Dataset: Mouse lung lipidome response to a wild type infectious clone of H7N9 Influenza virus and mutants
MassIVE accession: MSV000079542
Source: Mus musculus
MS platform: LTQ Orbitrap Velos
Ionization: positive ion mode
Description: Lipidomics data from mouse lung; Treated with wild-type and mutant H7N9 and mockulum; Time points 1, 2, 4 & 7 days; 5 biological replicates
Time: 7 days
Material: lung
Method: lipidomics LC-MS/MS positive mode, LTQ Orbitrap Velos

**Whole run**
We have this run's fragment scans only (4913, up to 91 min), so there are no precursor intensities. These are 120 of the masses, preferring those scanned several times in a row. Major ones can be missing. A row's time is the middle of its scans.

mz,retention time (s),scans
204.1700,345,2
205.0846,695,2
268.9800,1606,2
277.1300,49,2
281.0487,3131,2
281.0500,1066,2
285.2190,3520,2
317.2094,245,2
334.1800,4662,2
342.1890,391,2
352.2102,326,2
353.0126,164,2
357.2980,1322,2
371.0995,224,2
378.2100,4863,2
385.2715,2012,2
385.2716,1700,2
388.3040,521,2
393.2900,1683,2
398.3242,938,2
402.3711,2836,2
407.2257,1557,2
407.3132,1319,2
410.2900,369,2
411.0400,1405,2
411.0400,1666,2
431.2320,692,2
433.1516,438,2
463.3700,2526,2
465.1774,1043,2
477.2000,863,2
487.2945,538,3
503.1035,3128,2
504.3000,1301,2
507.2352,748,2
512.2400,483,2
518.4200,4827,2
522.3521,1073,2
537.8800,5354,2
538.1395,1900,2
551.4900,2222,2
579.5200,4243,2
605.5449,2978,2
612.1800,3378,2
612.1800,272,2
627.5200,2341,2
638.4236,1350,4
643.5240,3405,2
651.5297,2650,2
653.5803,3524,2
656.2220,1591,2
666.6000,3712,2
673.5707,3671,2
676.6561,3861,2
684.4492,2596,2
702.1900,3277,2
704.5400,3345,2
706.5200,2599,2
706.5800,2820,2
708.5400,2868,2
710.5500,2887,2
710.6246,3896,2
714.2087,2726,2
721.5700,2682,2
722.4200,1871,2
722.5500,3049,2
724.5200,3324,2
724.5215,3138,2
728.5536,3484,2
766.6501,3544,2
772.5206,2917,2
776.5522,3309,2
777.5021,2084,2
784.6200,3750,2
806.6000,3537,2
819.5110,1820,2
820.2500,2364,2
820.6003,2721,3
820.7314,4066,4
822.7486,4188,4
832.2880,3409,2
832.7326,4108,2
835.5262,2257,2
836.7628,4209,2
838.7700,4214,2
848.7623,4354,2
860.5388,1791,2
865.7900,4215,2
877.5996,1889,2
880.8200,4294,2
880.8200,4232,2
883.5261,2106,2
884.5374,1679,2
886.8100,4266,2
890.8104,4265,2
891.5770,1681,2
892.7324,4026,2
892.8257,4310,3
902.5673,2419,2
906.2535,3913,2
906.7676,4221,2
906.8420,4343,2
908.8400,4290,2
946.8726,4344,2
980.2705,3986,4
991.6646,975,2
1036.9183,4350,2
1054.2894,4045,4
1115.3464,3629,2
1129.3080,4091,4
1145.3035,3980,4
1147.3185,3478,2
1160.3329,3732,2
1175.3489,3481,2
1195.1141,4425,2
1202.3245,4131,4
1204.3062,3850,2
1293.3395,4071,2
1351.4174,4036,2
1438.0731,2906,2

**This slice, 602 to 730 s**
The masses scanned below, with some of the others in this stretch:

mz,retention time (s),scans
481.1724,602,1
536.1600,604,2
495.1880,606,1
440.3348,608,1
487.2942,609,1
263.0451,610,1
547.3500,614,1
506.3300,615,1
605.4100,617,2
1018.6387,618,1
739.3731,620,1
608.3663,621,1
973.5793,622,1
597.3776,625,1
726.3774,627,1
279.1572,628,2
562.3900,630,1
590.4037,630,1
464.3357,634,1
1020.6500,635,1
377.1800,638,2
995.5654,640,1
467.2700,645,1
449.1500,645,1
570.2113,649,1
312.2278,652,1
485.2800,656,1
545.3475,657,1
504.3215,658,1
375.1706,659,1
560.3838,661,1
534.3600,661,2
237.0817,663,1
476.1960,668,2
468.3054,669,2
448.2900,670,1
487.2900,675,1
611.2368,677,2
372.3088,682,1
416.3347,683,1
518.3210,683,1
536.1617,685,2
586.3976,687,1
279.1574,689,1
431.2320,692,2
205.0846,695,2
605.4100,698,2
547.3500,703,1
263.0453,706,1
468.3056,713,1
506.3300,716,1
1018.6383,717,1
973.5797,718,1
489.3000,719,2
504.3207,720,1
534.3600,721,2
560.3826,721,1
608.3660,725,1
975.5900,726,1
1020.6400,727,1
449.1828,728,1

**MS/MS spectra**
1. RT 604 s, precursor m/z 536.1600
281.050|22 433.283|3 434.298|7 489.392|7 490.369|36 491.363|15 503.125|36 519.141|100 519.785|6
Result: Likely siloxane background ion. A better scan would help confirm this. Confidence 0.93.

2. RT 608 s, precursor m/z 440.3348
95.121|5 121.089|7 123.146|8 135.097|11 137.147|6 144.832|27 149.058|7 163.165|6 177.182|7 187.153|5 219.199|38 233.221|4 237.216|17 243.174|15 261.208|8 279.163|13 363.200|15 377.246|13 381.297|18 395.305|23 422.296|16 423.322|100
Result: Ion formula probably C25H46NO5+. A better scan would help confirm this.

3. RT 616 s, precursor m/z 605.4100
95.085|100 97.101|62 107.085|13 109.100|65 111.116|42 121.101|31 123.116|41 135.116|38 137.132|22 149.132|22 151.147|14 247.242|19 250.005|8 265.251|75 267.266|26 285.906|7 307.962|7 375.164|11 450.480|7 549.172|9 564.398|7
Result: Small ions: 151.147 C11H19+, 149.132 C11H17+, 137.132 C10H17+, 135.116 C10H15+, 123.116 C9H15+, 121.101 C9H13+, 111.116 C8H15+, 109.100 C8H13+, 107.085 C8H11+, 97.101 C7H13+, 95.085 C7H11+. Formula candidates: C34H57N2O7+ 0.13. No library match.

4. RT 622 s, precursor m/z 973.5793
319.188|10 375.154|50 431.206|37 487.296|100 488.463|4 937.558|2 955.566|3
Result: Ion C58H87O8P2+, likely [2M+H]+ of C29H43O4P; structure open. Another ion of the same compound would help confirm this. Confidence 0.74.
Fragment ions: 319.188 C19H27O4+

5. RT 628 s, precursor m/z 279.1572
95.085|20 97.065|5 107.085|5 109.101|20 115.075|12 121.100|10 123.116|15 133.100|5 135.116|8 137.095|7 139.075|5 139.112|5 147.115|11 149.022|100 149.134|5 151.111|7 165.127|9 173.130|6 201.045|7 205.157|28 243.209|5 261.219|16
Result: Ion C16H23O4+, likely [M+H]+ of C16H22O4; structure open. Confidence 0.98. Likely class: Benzene and substituted derivatives.
Fragment ions: 95.085 C7H11+ loss of C9H12O4; 97.065 C6H9O+ loss of C10H14O3; 107.085 C8H11+ loss of C8H12O4; 109.101 C8H13+ loss of C8H10O4; 115.075 C6H11O2+ loss of C10H12O2; 121.100 C9H13+ loss of C7H10O4; 123.116 C9H15+ loss of C7H8O4; 133.100 C10H13+ loss of C6H10O4; 135.116 C10H15+ loss of C6H8O4; 137.095 C9H13O+ loss of C7H10O3; 139.075 C8H11O2+ loss of C8H12O2; 147.115 C11H15+ loss of C5H8O4; 149.022 C8H5O3+ loss of C8H18O; 151.111 C10H15O+ loss of C6H8O3; 165.127 C11H17O+ loss of C5H6O3; 205.157 C14H21O+ loss of C2H2O3
Possible structures for C16H22O4 [M+H]+ (probability): Dibutyl phthalate, CCCCOC(=O)c1ccccc1C(=O)OCCCC, p=20%; Diisobutyl phthalate, CC(C)COC(=O)c1ccccc1C(=O)OCC(C)C, p=10%; MEHP, CCCCC(CC)COC(=O)c1ccccc1C(=O)O, p=7%; Octyl hydrogen phthalate, CCCCCCCCOC(=O)c1ccccc1C(=O)O, p=6%; Di-tert-butyl phthalate, CC(C)(C)OC(=O)c1ccccc1C(=O)OC(C)(C)C, p=3%; none of these, p=54%

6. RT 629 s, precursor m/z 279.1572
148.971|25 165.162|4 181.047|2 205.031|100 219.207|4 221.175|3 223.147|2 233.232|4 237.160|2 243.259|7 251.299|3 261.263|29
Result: Composition C16H23O4+; not identified further. A better scan would help confirm this. Some main peaks are unassigned, so the spectrum may be mixed.

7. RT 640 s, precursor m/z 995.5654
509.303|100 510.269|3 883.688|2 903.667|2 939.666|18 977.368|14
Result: Ion formula probably C58H86NaO8P2+. Another ion of the same compound would help confirm this. Confidence 0.68.

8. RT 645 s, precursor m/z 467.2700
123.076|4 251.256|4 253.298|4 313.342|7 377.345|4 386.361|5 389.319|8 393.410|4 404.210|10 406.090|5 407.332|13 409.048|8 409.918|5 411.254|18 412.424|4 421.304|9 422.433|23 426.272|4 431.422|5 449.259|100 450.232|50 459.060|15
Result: Mass differences fit H2O to 449.259. Formula candidates: C22H40N2NaO7+ 0.24. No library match.

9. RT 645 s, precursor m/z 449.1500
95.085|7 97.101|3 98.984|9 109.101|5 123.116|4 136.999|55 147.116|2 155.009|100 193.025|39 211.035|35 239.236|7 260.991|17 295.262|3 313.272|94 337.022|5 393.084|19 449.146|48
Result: Small ions: 109.101 C8H13+, 95.085 C7H11+. No confident formula. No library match.

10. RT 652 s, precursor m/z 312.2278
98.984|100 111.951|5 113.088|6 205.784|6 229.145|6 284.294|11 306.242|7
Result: Ion formula probably C14H35NO4P+. Confidence 0.71. Likely class: Organic phosphoric acids and derivatives. A better scan would help confirm this.
Fragment ions: 98.984 H4O4P+

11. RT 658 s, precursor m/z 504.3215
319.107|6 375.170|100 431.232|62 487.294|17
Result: Ion formula probably C29H47NO4P+. Confidence 0.59.
Fragment ions: 319.107 C17H20O4P+ loss of C12H27N; 375.170 C21H28O4P+ loss of C8H19N; 431.232 C25H36O4P+ loss of C4H11N; 487.294 C29H44O4P+ loss of NH3
Possible structures for C29H43O4P [M+NH4]+ (probability): CC(C)(C)c1cc2c(c(C(C)(C)C)c1)OP(=O)(O)Oc1c(cc(C(C)(C)C)cc1C(C)(C)C)C2, p=39%; none of these, p=61%

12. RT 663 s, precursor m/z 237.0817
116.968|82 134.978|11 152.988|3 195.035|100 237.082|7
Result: Likely inorganic or metal-containing ion. Confidence 0.93.

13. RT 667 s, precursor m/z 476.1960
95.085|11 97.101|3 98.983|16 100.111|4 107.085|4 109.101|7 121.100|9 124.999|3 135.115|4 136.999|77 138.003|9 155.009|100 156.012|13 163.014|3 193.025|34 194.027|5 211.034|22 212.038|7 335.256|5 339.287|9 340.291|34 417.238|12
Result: Small ions: 121.100 C9H13+, 109.101 C8H13+, 95.085 C7H11+. No confident formula. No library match.

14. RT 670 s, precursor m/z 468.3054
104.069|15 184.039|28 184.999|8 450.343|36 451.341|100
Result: Composition C22H47NO7P+; not identified further. A better scan would help confirm this. Some main peaks are unassigned, so the spectrum may be mixed.

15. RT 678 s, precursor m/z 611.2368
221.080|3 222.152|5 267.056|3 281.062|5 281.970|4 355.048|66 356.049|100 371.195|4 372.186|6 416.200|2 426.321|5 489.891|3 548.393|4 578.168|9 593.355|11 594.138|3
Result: Likely siloxane background ion. A better scan would help confirm this. Confidence 0.93.

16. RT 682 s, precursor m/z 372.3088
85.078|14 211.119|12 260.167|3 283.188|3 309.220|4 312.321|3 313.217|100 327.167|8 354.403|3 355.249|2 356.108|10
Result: Ion formula probably C21H42NO4+. A better scan would help confirm this. Some main peaks are unassigned, so the spectrum may be mixed.

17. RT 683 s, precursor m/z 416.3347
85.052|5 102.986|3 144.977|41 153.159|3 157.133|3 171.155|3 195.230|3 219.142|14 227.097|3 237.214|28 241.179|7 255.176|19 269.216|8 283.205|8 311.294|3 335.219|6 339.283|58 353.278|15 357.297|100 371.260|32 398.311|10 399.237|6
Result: Ion formula probably C23H46NO5+.

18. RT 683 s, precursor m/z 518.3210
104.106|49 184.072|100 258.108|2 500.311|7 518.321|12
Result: [M+H]+ of LPC 18:3, C26H48NO7P (rule-based lipid annotation).
Fragment ions: 104.106 C5H14NO+; 184.072 C5H15NO4P+; 500.311 C26H47NO6P+ loss of H2O; 518.321 C26H49NO7P+ (precursor)

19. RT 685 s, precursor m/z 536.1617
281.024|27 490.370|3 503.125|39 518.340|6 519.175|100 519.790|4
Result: Likely siloxane background ion. A better scan would help confirm this. Confidence 0.93.

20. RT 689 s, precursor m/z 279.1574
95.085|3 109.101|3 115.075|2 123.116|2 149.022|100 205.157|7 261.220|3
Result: Ion C16H23O4+, likely [M+H]+ of C16H22O4; structure open. Confidence 0.98. Likely class: Benzene and substituted derivatives.
Fragment ions: 149.022 C8H5O3+ loss of C8H18O; 205.157 C14H21O+ loss of C2H2O3

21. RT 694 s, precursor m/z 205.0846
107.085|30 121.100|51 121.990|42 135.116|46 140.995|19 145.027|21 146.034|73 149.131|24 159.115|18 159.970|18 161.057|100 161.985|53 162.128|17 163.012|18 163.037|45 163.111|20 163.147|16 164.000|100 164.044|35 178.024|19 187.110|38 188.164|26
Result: Ion formula probably C12H13O3+. The call may need more than this one scan.

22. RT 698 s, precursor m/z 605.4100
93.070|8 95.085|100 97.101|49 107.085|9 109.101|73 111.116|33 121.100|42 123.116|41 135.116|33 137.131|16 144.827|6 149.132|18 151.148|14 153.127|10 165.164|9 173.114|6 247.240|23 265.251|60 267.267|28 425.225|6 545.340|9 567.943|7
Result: Small ions: 153.127 C10H17O+, 151.148 C11H19+, 149.132 C11H17+, 137.131 C10H17+, 135.116 C10H15+, 123.116 C9H15+, 121.100 C9H13+, 111.116 C8H15+, 109.101 C8H13+, 107.085 C8H11+, 97.101 C7H13+, 95.085 C7H11+, 93.070 C7H9+. Formula candidates: C34H57N2O7+ 0.12. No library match.

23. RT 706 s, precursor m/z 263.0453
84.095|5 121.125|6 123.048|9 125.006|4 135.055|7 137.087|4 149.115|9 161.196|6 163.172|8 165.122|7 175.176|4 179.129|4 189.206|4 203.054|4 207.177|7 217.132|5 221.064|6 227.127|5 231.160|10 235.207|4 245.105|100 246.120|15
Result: Ion formula probably C13H12O4P+. A better scan would help confirm this. Some main peaks are unassigned, so the spectrum may be mixed.

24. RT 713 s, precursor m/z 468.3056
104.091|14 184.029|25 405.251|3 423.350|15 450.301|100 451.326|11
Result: Ion formula probably C22H47NO7P+. A better scan would help confirm this.

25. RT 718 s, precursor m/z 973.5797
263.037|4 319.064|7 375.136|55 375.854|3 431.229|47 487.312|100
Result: Ion formula probably C58H87O8P2+. A better scan would help confirm this. Confidence 0.77.
Fragment ions: 375.136 C27H19O2+; 431.229 C18H41O7P2+

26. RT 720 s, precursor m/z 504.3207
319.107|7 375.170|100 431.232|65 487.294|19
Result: Ion formula probably C29H47NO4P+. Confidence 0.59.
Fragment ions: 319.107 C17H20O4P+ loss of C12H27N; 375.170 C21H28O4P+ loss of C8H19N; 431.232 C25H36O4P+ loss of C4H11N; 487.294 C29H44O4P+ loss of NH3
Possible structures for C29H43O4P [M+NH4]+ (probability): CC(C)(C)c1cc2c(c(C(C)(C)C)c1)OP(=O)(O)Oc1c(cc(C(C)(C)C)cc1C(C)(C)C)C2, p=39%; none of these, p=61%

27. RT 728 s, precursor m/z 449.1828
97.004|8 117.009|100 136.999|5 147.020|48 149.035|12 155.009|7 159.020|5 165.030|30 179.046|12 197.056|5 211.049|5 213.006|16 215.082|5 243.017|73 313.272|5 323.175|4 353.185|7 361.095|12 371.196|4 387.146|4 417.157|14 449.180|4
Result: Ion formula probably C20H35O7P2+. Confidence 0.58.
Fragment ions: 97.004 CH6O3P+; 136.999 C3H6O4P+; 147.020 C5H8O3P+; 149.035 C5H10O3P+; 159.020 C6H8O3P+; 165.030 C5H10O4P+; 179.046 C6H12O4P+; 213.006 C5H11O5P2+; 215.082 C10H16O3P+; 243.017 C6H13O6P2+; 353.185 C19H30O4P+ loss of CH5O3P; 361.095 C15H23O6P2+ loss of C5H12O; 387.146 C18H29O5P2+ loss of C2H6O2; 417.157 C19H31O6P2+ loss of CH4O; 449.180 C20H35O7P2+ (precursor)

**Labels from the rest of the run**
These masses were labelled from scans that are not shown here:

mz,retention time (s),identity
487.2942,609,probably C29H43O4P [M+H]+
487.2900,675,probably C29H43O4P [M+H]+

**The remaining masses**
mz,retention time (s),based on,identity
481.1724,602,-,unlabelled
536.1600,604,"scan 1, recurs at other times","probably a siloxane background ion (perhaps background, or a peak's tail)"
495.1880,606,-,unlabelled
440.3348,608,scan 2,tentatively C25H46NO5+
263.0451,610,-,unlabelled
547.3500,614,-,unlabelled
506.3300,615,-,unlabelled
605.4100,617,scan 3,unlabelled
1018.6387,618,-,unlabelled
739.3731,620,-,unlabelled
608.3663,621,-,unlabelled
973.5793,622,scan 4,probably C29H43O4P [2M+H]+
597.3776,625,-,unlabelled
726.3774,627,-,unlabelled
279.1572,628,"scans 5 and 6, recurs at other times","probably C16H22O4 [M+H]+ (perhaps background, or a peak's tail)"
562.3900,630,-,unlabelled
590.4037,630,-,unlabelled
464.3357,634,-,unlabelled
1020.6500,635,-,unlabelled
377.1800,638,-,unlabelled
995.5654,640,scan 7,tentatively C58H86NaO8P2+
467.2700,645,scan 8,unlabelled
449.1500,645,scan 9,unlabelled
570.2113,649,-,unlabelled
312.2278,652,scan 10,tentatively C14H35NO4P+
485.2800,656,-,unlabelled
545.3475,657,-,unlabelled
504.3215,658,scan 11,tentatively C29H47NO4P+
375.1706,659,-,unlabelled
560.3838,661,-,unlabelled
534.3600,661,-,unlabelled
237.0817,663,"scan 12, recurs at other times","probably an inorganic or metal-containing ion (perhaps background, or a peak's tail)"
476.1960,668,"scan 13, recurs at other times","unlabelled (perhaps background, or a peak's tail)"
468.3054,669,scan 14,probably C22H47NO7P+ (the spectrum may be mixed)
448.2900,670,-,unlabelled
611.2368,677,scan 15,probably a siloxane background ion
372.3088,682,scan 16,tentatively C21H42NO4+ (the spectrum may be mixed)
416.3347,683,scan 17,tentatively C23H46NO5+
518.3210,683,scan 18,"LPC 18:3, C26H48NO7P [M+H]+"
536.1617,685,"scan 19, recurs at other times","probably a siloxane background ion (perhaps background, or a peak's tail)"
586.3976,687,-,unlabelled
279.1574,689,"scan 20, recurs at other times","probably C16H22O4 [M+H]+ (perhaps background, or a peak's tail)"
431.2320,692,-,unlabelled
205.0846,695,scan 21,tentatively C12H13O3+
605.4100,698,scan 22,unlabelled
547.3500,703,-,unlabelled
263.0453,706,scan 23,tentatively C13H12O4P+ (the spectrum may be mixed)
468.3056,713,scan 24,tentatively C22H47NO7P+
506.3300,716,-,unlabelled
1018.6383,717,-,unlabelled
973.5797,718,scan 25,tentatively C58H87O8P2+
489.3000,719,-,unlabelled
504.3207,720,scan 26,tentatively C29H47NO4P+
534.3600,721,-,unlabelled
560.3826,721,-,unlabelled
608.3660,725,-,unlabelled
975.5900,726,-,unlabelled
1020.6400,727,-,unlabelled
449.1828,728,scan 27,tentatively C20H35O7P2+